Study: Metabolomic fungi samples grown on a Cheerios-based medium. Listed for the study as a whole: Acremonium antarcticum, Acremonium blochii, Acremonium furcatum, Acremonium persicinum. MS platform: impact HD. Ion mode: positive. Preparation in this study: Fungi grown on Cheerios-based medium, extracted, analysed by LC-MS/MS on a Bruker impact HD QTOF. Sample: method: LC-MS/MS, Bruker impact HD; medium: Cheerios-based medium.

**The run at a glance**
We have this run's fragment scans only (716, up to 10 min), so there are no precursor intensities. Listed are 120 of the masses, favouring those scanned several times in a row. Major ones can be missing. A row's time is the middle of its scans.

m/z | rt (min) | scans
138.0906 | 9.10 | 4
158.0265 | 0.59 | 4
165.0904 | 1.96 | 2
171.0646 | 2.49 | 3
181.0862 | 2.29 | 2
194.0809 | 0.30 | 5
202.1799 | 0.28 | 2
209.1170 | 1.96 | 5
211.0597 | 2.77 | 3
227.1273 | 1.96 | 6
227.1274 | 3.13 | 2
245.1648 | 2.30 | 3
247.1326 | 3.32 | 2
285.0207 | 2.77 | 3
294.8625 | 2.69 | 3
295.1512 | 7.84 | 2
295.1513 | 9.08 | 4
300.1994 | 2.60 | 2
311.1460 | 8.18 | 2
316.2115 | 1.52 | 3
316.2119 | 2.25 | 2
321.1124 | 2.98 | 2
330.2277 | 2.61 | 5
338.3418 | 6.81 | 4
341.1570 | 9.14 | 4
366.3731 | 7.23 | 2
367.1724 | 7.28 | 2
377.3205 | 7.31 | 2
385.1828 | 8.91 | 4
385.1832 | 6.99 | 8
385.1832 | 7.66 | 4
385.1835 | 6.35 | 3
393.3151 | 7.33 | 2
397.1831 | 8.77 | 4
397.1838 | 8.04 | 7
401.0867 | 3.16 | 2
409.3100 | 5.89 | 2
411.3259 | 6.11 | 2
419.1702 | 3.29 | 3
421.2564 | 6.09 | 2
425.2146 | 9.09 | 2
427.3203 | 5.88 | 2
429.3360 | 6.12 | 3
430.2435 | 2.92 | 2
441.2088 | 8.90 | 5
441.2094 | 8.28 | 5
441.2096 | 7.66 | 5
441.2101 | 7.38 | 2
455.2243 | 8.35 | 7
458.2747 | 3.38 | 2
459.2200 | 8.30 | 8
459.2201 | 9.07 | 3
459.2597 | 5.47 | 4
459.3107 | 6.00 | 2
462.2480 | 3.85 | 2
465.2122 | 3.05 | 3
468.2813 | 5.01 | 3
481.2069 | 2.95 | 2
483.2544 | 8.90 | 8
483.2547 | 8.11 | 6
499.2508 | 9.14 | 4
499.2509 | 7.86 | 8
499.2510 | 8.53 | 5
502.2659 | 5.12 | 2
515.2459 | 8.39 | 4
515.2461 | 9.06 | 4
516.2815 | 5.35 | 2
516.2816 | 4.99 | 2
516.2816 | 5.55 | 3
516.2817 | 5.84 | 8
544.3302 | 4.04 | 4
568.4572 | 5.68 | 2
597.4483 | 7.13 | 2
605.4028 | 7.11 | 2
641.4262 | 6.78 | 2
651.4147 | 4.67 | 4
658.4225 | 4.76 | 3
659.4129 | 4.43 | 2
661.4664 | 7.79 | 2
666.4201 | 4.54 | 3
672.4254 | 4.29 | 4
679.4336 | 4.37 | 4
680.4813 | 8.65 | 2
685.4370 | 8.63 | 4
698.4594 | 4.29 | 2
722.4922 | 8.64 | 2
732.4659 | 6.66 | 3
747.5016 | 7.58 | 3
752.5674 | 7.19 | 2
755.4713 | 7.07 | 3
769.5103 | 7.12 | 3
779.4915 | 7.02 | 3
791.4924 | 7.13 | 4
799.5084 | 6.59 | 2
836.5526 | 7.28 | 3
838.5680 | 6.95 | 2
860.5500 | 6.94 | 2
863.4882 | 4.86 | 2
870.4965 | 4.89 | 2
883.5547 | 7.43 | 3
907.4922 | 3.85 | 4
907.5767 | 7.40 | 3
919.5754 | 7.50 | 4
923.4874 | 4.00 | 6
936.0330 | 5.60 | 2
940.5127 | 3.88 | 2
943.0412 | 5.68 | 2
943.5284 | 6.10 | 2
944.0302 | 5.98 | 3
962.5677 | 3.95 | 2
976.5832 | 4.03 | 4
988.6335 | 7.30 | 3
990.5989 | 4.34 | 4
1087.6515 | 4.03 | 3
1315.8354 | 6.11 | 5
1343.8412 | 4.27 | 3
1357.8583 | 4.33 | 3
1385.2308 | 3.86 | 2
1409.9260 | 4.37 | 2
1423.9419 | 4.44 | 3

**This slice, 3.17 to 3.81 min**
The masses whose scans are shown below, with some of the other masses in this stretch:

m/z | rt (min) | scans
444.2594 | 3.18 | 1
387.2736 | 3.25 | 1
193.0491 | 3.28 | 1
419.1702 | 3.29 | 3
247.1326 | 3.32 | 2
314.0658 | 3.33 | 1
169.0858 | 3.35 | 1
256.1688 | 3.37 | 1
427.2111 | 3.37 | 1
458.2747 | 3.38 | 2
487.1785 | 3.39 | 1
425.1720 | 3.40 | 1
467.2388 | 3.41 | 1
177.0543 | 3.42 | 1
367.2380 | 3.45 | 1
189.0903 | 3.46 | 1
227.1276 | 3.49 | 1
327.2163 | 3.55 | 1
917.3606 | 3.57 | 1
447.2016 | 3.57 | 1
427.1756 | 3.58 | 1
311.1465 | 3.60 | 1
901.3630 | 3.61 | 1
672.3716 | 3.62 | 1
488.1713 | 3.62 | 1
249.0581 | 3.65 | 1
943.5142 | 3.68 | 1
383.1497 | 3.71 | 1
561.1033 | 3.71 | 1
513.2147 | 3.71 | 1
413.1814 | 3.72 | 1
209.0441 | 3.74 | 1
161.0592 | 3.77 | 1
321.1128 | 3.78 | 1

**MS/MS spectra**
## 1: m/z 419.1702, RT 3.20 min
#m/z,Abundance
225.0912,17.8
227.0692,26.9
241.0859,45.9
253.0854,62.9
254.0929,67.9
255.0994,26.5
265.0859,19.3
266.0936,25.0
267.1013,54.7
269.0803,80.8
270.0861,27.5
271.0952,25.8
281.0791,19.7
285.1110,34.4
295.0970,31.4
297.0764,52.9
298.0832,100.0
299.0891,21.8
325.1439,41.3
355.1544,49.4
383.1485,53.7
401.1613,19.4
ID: C22H27O8+; most likely C22H26O8 as [M+H]+. No structure assigned.
Annotated peaks: 225.0912 C15H13O2+ (C7H14O6 lost) | 227.0692 C14H11O3+ (C8H16O5 lost) | 241.0859 C15H13O3+ (C7H14O5 lost) | 253.0854 C16H13O3+ (C6H14O5 lost) | 255.0994 C16H15O3+ (C6H12O5 lost) | 267.1013 C17H15O3+ (C5H12O5 lost) | 269.0803 C16H13O4+ (C6H14O4 lost) | 271.0952 C16H15O4+ (C6H12O4 lost) | 285.1110 C17H17O4+ (C5H10O4 lost) | 325.1439 C20H21O4+ (C2H6O4 lost) | 355.1544 C21H23O5+ (CH2O2 + H2O lost) | 383.1485 C22H23O6+ (2 H2O lost)

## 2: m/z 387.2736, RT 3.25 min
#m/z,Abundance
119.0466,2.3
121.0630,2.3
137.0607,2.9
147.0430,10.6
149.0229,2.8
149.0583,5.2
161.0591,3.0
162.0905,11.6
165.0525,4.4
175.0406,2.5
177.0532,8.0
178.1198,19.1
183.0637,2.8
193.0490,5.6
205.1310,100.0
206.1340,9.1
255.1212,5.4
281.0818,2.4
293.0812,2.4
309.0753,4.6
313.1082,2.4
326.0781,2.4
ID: Ion formula C20H36N4NaO2+; adduct and structure open.
Annotated peaks: 147.0430 C9H7O2+ | 149.0583 C9H9O2+ | 162.0905 C10H12NO+ | 178.1198 C9H17NNaO+

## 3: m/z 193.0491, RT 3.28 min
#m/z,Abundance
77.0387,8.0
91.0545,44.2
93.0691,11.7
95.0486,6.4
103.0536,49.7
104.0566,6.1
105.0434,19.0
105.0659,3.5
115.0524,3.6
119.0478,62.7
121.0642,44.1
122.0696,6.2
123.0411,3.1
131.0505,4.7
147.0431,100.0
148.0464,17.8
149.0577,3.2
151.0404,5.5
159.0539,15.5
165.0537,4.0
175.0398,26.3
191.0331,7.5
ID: C10H9O4+; most likely C10H8O4 as [M+H]+. No structure assigned.
Annotated peaks: 77.0387 C6H5+ (C4H4O4 lost) | 91.0545 C7H7+ (C3H2O4 lost) | 93.0691 C7H9+ (C3O4 lost) | 95.0486 C6H7O+ (C4H2O3 lost) | 103.0536 C8H7+ (C2H2O4 lost) | 119.0478 C8H7O+ (C2H2O3 lost) | 121.0642 C8H9O+ (C2O3 lost) | 147.0431 C9H7O2+ (CH2O2 lost)

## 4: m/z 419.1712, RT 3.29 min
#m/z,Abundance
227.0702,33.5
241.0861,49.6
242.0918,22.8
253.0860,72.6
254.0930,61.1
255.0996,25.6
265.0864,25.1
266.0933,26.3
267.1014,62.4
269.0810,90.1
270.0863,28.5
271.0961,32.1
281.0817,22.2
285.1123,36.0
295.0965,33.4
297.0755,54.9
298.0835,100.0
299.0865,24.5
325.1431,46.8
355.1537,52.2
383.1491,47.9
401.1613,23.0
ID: C22H27O8+; most likely C22H26O8 as [M+H]+. No structure assigned.
Annotated peaks: 227.0702 C14H11O3+ (C8H16O5 lost) | 241.0861 C15H13O3+ (C7H14O5 lost) | 253.0860 C16H13O3+ (C6H14O5 lost) | 255.0996 C16H15O3+ (C6H12O5 lost) | 267.1014 C17H15O3+ (C5H12O5 lost) | 269.0810 C16H13O4+ (C6H14O4 lost) | 271.0961 C16H15O4+ (C6H12O4 lost) | 285.1123 C17H17O4+ (C5H10O4 lost) | 325.1431 C20H21O4+ (C2H6O4 lost) | 355.1537 C21H23O5+ (CH2O2 + H2O lost) | 383.1491 C22H23O6+ (2 H2O lost)

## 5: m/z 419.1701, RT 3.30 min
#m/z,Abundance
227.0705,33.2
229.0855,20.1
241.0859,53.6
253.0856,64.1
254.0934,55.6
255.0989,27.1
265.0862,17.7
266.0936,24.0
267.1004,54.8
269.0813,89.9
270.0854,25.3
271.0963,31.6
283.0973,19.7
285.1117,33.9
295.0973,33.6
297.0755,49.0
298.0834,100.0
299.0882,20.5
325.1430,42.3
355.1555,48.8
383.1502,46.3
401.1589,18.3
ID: C22H27O8+; most likely C22H26O8 as [M+H]+. No structure assigned.
Annotated peaks: 227.0705 C14H11O3+ (C8H16O5 lost) | 229.0855 C14H13O3+ (C8H14O5 lost) | 241.0859 C15H13O3+ (C7H14O5 lost) | 253.0856 C16H13O3+ (C6H14O5 lost) | 267.1004 C17H15O3+ (C5H12O5 lost) | 269.0813 C16H13O4+ (C6H14O4 lost) | 271.0963 C16H15O4+ (C6H12O4 lost) | 283.0973 C17H15O4+ (C5H12O4 lost) | 285.1117 C17H17O4+ (C5H10O4 lost) | 325.1430 C20H21O4+ (C2H6O4 lost) | 383.1502 C22H23O6+ (2 H2O lost) | 401.1589 C22H25O7+ (H2O lost)

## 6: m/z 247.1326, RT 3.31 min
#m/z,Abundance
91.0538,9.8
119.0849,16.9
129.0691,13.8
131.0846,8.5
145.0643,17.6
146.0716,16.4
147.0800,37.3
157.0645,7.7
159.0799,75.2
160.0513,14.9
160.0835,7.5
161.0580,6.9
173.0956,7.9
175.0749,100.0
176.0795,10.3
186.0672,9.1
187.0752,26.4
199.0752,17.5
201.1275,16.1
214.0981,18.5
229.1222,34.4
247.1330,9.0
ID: Ion formula C15H19O3+; adduct and structure open.
Annotated peaks: 91.0538 C7H7+ (C8H12O3 lost) | 119.0849 C9H11+ (C6H8O3 lost) | 129.0691 C10H9+ (C5H10O3 lost) | 131.0846 C10H11+ (C5H8O3 lost) | 145.0643 C10H9O+ (C5H10O2 lost) | 147.0800 C10H11O+ (C5H8O2 lost) | 157.0645 C11H9O+ (C4H10O2 lost) | 159.0799 C11H11O+ (C4H8O2 lost) | 161.0580 C10H9O2+ (C5H10O lost) | 173.0956 C12H13O+ (C3H6O2 lost) | 175.0749 C11H11O2+ (C4H8O lost) | 187.0752 C12H11O2+ (C3H8O lost) | 199.0752 C13H11O2+ | 201.1275 C14H17O+ (CH2O2 lost) | 229.1222 C15H17O2+ (H2O lost) | 247.1330 precursor

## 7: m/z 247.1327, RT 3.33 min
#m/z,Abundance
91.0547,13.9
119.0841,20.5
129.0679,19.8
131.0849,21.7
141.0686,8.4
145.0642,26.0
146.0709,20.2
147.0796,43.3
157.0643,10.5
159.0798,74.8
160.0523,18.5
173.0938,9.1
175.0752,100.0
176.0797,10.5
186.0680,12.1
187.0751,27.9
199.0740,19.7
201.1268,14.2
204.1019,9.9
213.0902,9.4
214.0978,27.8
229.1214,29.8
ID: Ion formula C15H19O3+; adduct and structure open.
Annotated peaks: 91.0547 C7H7+ (C8H12O3 lost) | 119.0841 C9H11+ (C6H8O3 lost) | 131.0849 C10H11+ (C5H8O3 lost) | 141.0686 C11H9+ (C4H10O3 lost) | 145.0642 C10H9O+ (C5H10O2 lost) | 147.0796 C10H11O+ (C5H8O2 lost) | 157.0643 C11H9O+ (C4H10O2 lost) | 159.0798 C11H11O+ (C4H8O2 lost) | 175.0752 C11H11O2+ (C4H8O lost) | 187.0751 C12H11O2+ (C3H8O lost) | 199.0740 C13H11O2+ | 201.1268 C14H17O+ (CH2O2 lost) | 213.0902 C14H13O2+ | 229.1214 C15H17O2+ (H2O lost)

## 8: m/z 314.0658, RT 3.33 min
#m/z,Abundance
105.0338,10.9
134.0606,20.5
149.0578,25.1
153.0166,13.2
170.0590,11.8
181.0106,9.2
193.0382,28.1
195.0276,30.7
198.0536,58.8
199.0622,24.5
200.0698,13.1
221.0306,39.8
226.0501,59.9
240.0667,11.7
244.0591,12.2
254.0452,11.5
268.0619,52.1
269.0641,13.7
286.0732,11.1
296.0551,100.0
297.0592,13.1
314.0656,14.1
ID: C16H12NO6+; most likely C16H11NO6 as [M+H]+. No structure assigned.
Annotated peaks: 105.0338 C7H5O+ | 134.0606 C8H8NO+ (C8H4O5 lost) | 153.0166 C7H5O4+ (C9H7NO2 lost) | 170.0590 C11H8NO+ (C5H4O5 lost) | 195.0276 C9H7O5+ (C7H5NO lost) | 198.0536 C12H8NO2+ (C4H4O4 lost) | 200.0698 C12H10NO2+ (C4H2O4 lost) | 226.0501 C13H8NO3+ (C3H4O3 lost) | 244.0591 C13H10NO4+ (C3H2O2 lost) | 254.0452 C14H8NO4+ (C2H4O2 lost) | 296.0551 C16H10NO5+ (H2O lost) | 314.0656 precursor

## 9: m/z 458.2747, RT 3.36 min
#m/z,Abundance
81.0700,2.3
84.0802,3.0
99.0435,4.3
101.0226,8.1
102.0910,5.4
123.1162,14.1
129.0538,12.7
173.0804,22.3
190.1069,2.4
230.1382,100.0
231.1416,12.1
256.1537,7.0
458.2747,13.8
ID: C23H40NO8+; most likely C23H39NO8 as [M+H]+. No structure assigned. Class: Carboxylic acids and derivatives.
Annotated peaks: 99.0435 C5H7O2+ | 101.0226 C4H5O3+ | 102.0910 C5H12NO+ | 123.1162 C9H15+ | 129.0538 C6H9O3+ | 173.0804 C8H13O4+ | 230.1382 C11H20NO4+ | 256.1537 C13H22NO4+ | 458.2747 precursor
Structure candidates for C23H39NO8 [M+H]+, most likely first: CCOC(=O)CCC(=O)OCCN1C(C)(C)CC(OC(=O)CCC(=O)OCC)CC1(C)C (in silico) (22%) | other (78%)

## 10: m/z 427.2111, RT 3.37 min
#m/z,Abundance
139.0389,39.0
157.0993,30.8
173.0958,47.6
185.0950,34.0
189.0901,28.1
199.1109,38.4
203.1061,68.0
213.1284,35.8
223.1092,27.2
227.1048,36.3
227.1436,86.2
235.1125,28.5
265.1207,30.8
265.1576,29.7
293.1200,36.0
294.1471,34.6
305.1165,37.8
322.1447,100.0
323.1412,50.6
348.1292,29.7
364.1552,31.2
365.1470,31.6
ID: Mass differences fit C6H10O5 to 265.1576.

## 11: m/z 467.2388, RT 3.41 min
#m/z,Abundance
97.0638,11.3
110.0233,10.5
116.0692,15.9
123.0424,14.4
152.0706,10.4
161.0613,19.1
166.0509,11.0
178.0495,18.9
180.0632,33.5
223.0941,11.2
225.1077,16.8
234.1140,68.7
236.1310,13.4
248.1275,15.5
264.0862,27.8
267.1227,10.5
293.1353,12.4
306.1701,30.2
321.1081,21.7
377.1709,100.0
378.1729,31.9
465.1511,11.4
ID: By mass alone: 116.0692 C5H10NO2+, 110.0233 C5H4NO2+.

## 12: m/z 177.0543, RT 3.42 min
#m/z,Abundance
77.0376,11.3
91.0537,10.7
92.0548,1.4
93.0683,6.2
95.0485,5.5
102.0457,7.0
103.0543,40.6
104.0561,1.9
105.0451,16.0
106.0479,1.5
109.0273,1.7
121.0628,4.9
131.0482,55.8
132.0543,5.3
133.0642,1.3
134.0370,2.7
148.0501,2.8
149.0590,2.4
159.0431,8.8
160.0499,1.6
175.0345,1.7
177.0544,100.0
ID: C10H9O3+; most likely C10H8O3 as [M+H]+. No structure assigned.
Annotated peaks: 77.0376 C6H5+ (C4H4O3 lost) | 91.0537 C7H7+ (C3H2O3 lost) | 93.0683 C7H9+ (C3O3 lost) | 95.0485 C6H7O+ (C4H2O2 lost) | 103.0543 C8H7+ (C2H2O3 lost) | 131.0482 C9H7O+ (CH2O2 lost) | 149.0590 C9H9O2+ (CO lost) | 159.0431 C10H7O2+ (H2O lost) | 177.0544 precursor

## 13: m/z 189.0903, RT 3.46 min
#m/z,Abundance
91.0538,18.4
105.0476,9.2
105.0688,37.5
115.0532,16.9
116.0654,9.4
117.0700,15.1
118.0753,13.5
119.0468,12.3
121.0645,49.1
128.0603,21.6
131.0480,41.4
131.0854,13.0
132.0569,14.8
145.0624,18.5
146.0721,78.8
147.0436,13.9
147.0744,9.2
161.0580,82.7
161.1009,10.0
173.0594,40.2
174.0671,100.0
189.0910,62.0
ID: Ion formula C12H13O2+; adduct and structure open.
Annotated peaks: 91.0538 C7H7+ (C5H6O2 lost) | 105.0688 C8H9+ (C4H4O2 lost) | 115.0532 C9H7+ (C3H6O2 lost) | 117.0700 C9H9+ (C3H4O2 lost) | 121.0645 C8H9O+ (C4H4O lost) | 131.0480 C9H7O+ (C3H6O lost) | 131.0854 C10H11+ (C2H2O2 lost) | 147.0436 C9H7O2+ (C3H6 lost) | 161.0580 C10H9O2+ (C2H4 lost) | 173.0594 C11H9O2+ (CH4 lost) | 189.0910 precursor

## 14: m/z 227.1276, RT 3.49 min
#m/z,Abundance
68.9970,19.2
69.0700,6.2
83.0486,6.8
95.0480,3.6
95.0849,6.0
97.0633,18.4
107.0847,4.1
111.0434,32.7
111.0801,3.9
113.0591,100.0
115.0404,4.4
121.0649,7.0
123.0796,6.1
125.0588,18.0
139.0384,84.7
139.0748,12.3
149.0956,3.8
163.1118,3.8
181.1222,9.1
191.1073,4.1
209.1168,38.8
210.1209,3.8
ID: C12H19O4+; most likely C12H18O4 as [M+H]+. No structure assigned.
Annotated peaks: 68.9970 C3HO2+ (C9H18O2 lost) | 69.0700 C5H9+ (C7H10O4 lost) | 83.0486 C5H7O+ (C7H12O3 lost) | 95.0849 C7H11+ (C5H8O4 lost) | 97.0633 C6H9O+ (C6H10O3 lost) | 107.0847 C8H11+ (C4H8O4 lost) | 111.0434 C6H7O2+ (C6H12O2 lost) | 113.0591 C6H9O2+ (C6H10O2 lost) | 121.0649 C8H9O+ (C4H10O3 lost) | 123.0796 C8H11O+ (C4H8O3 lost) | 125.0588 C7H9O2+ (C5H10O2 lost) | 139.0384 C7H7O3+ (C5H12O lost) | 139.0748 C8H11O2+ (C4H8O2 lost) | 181.1222 C11H17O2+ (CH2O2 lost) | 191.1073 C12H15O2+ (2 H2O lost) | 209.1168 C12H17O3+ (H2O lost)

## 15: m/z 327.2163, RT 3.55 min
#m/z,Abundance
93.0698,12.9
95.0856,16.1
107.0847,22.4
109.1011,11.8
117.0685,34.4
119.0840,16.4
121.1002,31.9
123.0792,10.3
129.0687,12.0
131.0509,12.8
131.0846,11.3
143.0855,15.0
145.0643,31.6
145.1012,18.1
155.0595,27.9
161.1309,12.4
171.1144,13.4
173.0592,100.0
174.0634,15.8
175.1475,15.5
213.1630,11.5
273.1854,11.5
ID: Tentative composition C18H31O5+. The call may need more than this one scan.
Annotated peaks: 93.0698 C7H9+ | 95.0856 C7H11+ | 107.0847 C8H11+ | 109.1011 C8H13+ | 117.0685 C9H9+ | 119.0840 C9H11+ | 121.1002 C9H13+ | 123.0792 C8H11O+ | 129.0687 C10H9+ | 131.0846 C10H11+ | 143.0855 C11H11+ | 145.0643 C10H9O+ | 145.1012 C11H13+ | 161.1309 C12H17+ (C6H14O5 lost) | 173.0592 C11H9O2+ | 175.1475 C13H19+ (C5H12O5 lost) | 213.1630 C16H21+ | 273.1854 C18H25O2+ (3 H2O lost)

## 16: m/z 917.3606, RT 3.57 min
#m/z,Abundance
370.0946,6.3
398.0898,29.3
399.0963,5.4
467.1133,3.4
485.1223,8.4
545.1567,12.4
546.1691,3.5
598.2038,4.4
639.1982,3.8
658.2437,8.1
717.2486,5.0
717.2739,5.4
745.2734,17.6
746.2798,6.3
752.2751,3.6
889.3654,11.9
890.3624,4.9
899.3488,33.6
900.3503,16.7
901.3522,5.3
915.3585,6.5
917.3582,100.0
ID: Tentative composition C41H54N10NaO11S+.
Annotated peaks: 889.3654 C40H54N10NaO10S+ (CO lost) | 899.3488 C41H52N10NaO10S+ (H2O lost) | 917.3582 precursor

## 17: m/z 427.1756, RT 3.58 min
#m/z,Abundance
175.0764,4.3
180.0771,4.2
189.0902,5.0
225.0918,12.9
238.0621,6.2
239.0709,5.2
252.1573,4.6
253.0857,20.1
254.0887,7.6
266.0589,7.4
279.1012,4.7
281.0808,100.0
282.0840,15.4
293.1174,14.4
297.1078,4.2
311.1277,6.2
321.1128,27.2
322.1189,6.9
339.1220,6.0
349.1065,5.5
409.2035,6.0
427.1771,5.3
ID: Tentative composition C24H27O7+. This scan alone may not settle the call.
Annotated peaks: 189.0902 C12H13O2+ | 225.0918 C15H13O2+ | 239.0709 C15H11O3+ (C9H16O4 lost) | 253.0857 C16H13O3+ (C8H14O4 lost) | 279.1012 C18H15O3+ (C6H12O4 lost) | 281.0808 C17H13O4+ (C7H14O3 lost) | 293.1174 C19H17O3+ (C5H10O4 lost) | 311.1277 C19H19O4+ (C5H8O3 lost) | 321.1128 C20H17O4+ (C4H10O3 lost) | 339.1220 C20H19O5+ (C4H8O2 lost) | 349.1065 C21H17O5+ | 427.1771 precursor

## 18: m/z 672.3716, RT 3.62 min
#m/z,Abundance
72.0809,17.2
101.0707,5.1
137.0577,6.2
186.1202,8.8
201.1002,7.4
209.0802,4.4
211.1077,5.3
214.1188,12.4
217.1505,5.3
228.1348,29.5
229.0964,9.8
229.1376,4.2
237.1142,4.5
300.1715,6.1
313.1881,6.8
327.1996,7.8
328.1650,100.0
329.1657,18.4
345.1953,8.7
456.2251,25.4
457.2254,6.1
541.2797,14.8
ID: C33H50N7O8+; most likely C33H49N7O8 as [M+H]+. No structure assigned.
Annotated peaks: 72.0809 C4H10N+ | 101.0707 C4H9N2O+ | 211.1077 C10H15N2O3+ | 214.1188 C9H16N3O3+ | 229.0964 C13H13N2O2+ | 328.1650 C18H22N3O3+ | 456.2251 C23H30N5O5+ | 457.2254 C20H33N4O8+

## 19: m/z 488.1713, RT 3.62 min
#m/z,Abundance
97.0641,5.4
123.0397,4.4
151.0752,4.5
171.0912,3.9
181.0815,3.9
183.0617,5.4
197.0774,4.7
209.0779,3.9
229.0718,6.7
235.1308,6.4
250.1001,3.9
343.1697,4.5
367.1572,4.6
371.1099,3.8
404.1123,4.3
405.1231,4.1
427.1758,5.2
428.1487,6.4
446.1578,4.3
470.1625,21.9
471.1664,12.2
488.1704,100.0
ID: Mass differences fit C2H2O to 446.1578, C2H4O2 to 428.1487.

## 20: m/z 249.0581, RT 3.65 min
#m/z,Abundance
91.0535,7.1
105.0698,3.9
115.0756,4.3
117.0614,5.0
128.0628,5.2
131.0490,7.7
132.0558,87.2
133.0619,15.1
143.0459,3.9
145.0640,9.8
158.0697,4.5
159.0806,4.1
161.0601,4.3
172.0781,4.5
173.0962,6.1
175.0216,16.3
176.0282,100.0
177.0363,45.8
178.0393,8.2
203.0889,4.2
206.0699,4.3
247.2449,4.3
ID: Tentative composition C13H13O3S+.
Annotated peaks: 91.0535 C7H7+ (C6H6O3S lost) | 131.0490 C9H7O+ (C4H6O2S lost) | 145.0640 C10H9O+ (C3H4O2S lost) | 159.0806 C11H11O+ (C2H2O2S lost) | 161.0601 C10H9O2+ (C3H4OS lost) | 173.0962 C12H13O+ (CO2S lost) | 175.0216 C10H7OS+ (C3H6O2 lost) | 177.0363 C10H9OS+ (C3H4O2 lost)

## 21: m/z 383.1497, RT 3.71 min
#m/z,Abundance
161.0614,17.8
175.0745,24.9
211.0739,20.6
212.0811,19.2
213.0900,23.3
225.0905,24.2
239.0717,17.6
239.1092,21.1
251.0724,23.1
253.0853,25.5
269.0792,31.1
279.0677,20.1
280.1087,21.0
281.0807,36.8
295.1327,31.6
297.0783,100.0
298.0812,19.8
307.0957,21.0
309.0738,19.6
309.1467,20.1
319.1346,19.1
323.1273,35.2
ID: C22H23O6+; most likely C22H22O6 as [M+H]+. No structure assigned.
Annotated peaks: 175.0745 C11H11O2+ | 211.0739 C14H11O2+ (C8H12O4 lost) | 213.0900 C14H13O2+ (C8H10O4 lost) | 225.0905 C15H13O2+ (C7H10O4 lost) | 253.0853 C16H13O3+ (C6H10O3 lost) | 269.0792 C16H13O4+ (C6H10O2 lost) | 281.0807 C17H13O4+ (C5H10O2 lost) | 295.1327 C19H19O3+ (C3H4O3 lost) | 307.0957 C19H15O4+ (C3H8O2 lost) | 309.0738 C18H13O5+ (C4H10O lost) | 309.1467 C20H21O3+ (C2H2O3 lost) | 323.1273 C20H19O4+ (C2H4O2 lost)

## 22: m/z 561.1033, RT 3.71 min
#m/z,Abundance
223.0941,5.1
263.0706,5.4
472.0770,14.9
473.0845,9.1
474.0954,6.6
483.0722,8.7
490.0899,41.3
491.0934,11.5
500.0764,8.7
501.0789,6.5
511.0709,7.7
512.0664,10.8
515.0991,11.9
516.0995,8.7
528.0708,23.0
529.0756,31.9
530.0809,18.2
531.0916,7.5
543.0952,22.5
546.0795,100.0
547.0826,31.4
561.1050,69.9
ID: C29H21O12+; most likely C29H20O12 as [M+H]+. No structure assigned.
Annotated peaks: 263.0706 C17H11O3+ | 473.0845 C26H17O9+ (C3H4O3 lost) | 483.0722 C27H15O9+ (C2H6O3 lost) | 501.0789 C27H17O10+ (C2H4O2 lost) | 515.0991 C28H19O10+ (CH2O2 lost) | 529.0756 C28H17O11+ (CH4O lost) | 531.0916 C28H19O11+ (CH2O lost) | 561.1050 precursor

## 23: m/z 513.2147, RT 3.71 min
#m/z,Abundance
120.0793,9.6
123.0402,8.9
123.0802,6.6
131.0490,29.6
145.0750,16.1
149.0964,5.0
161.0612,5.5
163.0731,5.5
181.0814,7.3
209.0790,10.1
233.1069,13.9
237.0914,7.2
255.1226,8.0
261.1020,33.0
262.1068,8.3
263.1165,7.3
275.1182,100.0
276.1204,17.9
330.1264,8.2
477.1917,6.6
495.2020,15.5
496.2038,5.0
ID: C29H29N4O5+; most likely C29H28N4O5 as [M+H]+. No structure assigned.
Annotated peaks: 120.0793 C8H10N+ | 123.0802 C8H11O+ | 131.0490 C9H7O+ | 145.0750 C9H9N2+ | 149.0964 C10H13O+ | 181.0814 C5H13N2O5+ | 209.0790 C11H13O4+ | 233.1069 C16H13N2+ | 237.0914 C16H13O2+ | 261.1020 C17H13N2O+ | 263.1165 C17H15N2O+ | 275.1182 C18H15N2O+ | 330.1264 C25H16N+ (C4H13N3O5 lost) | 477.1917 C29H25N4O3+ (2 H2O lost) | 495.2020 C29H27N4O4+ (H2O lost)

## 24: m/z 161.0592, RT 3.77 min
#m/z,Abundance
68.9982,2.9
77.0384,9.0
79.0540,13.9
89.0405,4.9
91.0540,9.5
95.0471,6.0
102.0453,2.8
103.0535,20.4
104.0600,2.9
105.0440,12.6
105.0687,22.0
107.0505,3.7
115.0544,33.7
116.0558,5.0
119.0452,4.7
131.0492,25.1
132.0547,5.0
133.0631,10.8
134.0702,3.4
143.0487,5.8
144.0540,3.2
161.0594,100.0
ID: C10H9O2+; most likely C10H8O2 as [M+H]+. No structure assigned.
Annotated peaks: 77.0384 C6H5+ (C4H4O2 lost) | 79.0540 C6H7+ (C4H2O2 lost) | 91.0540 C7H7+ (C3H2O2 lost) | 103.0535 C8H7+ (C2H2O2 lost) | 105.0687 C8H9+ (C2O2 lost) | 115.0544 C9H7+ (CH2O2 lost) | 131.0492 C9H7O+ (CH2O lost) | 133.0631 C9H9O+ (CO lost) | 143.0487 C10H7O+ (H2O lost) | 161.0594 precursor
Structure candidates for C10H8O2 [M+H]+, most likely first: 6-Methylcoumarin, Cc1ccc2oc(=O)ccc2c1 (21%) | 7-Methylcoumarin, Cc1ccc2ccc(=O)oc2c1 (10%) | other (69%)

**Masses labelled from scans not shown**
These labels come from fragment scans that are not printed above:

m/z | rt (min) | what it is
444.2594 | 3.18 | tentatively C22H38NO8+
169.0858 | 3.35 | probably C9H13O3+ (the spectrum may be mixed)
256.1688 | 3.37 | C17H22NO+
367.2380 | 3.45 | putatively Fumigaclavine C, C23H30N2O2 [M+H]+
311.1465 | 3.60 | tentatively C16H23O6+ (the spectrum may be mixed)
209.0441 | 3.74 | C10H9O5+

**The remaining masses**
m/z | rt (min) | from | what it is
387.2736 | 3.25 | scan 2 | C20H36N4NaO2+
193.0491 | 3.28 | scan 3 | probably C10H8O4 [M+H]+
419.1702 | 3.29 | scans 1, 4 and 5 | probably C22H26O8 [M+H]+
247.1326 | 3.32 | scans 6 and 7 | C15H19O3+
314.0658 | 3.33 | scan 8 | probably C16H11NO6 [M+H]+
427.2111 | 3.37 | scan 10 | unknown
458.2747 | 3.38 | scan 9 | probably C23H39NO8 [M+H]+
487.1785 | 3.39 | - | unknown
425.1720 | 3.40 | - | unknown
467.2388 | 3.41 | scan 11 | unknown
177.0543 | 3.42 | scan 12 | probably C10H8O3 [M+H]+
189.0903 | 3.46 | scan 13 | C12H13O2+
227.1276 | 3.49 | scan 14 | probably C12H18O4 [M+H]+
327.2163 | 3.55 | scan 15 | tentatively C18H31O5+
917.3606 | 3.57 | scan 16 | tentatively C41H54N10NaO11S+
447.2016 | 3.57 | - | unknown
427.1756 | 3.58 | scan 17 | tentatively C24H27O7+
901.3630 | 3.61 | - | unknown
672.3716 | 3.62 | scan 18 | probably C33H49N7O8 [M+H]+
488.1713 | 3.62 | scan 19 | unknown
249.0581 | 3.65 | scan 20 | tentatively C13H13O3S+
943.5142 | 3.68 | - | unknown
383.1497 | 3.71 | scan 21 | probably C22H22O6 [M+H]+
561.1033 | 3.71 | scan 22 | probably C29H20O12 [M+H]+
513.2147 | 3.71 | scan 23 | probably C29H28N4O5 [M+H]+
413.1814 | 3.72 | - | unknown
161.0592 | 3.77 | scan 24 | probably C10H8O2 [M+H]+
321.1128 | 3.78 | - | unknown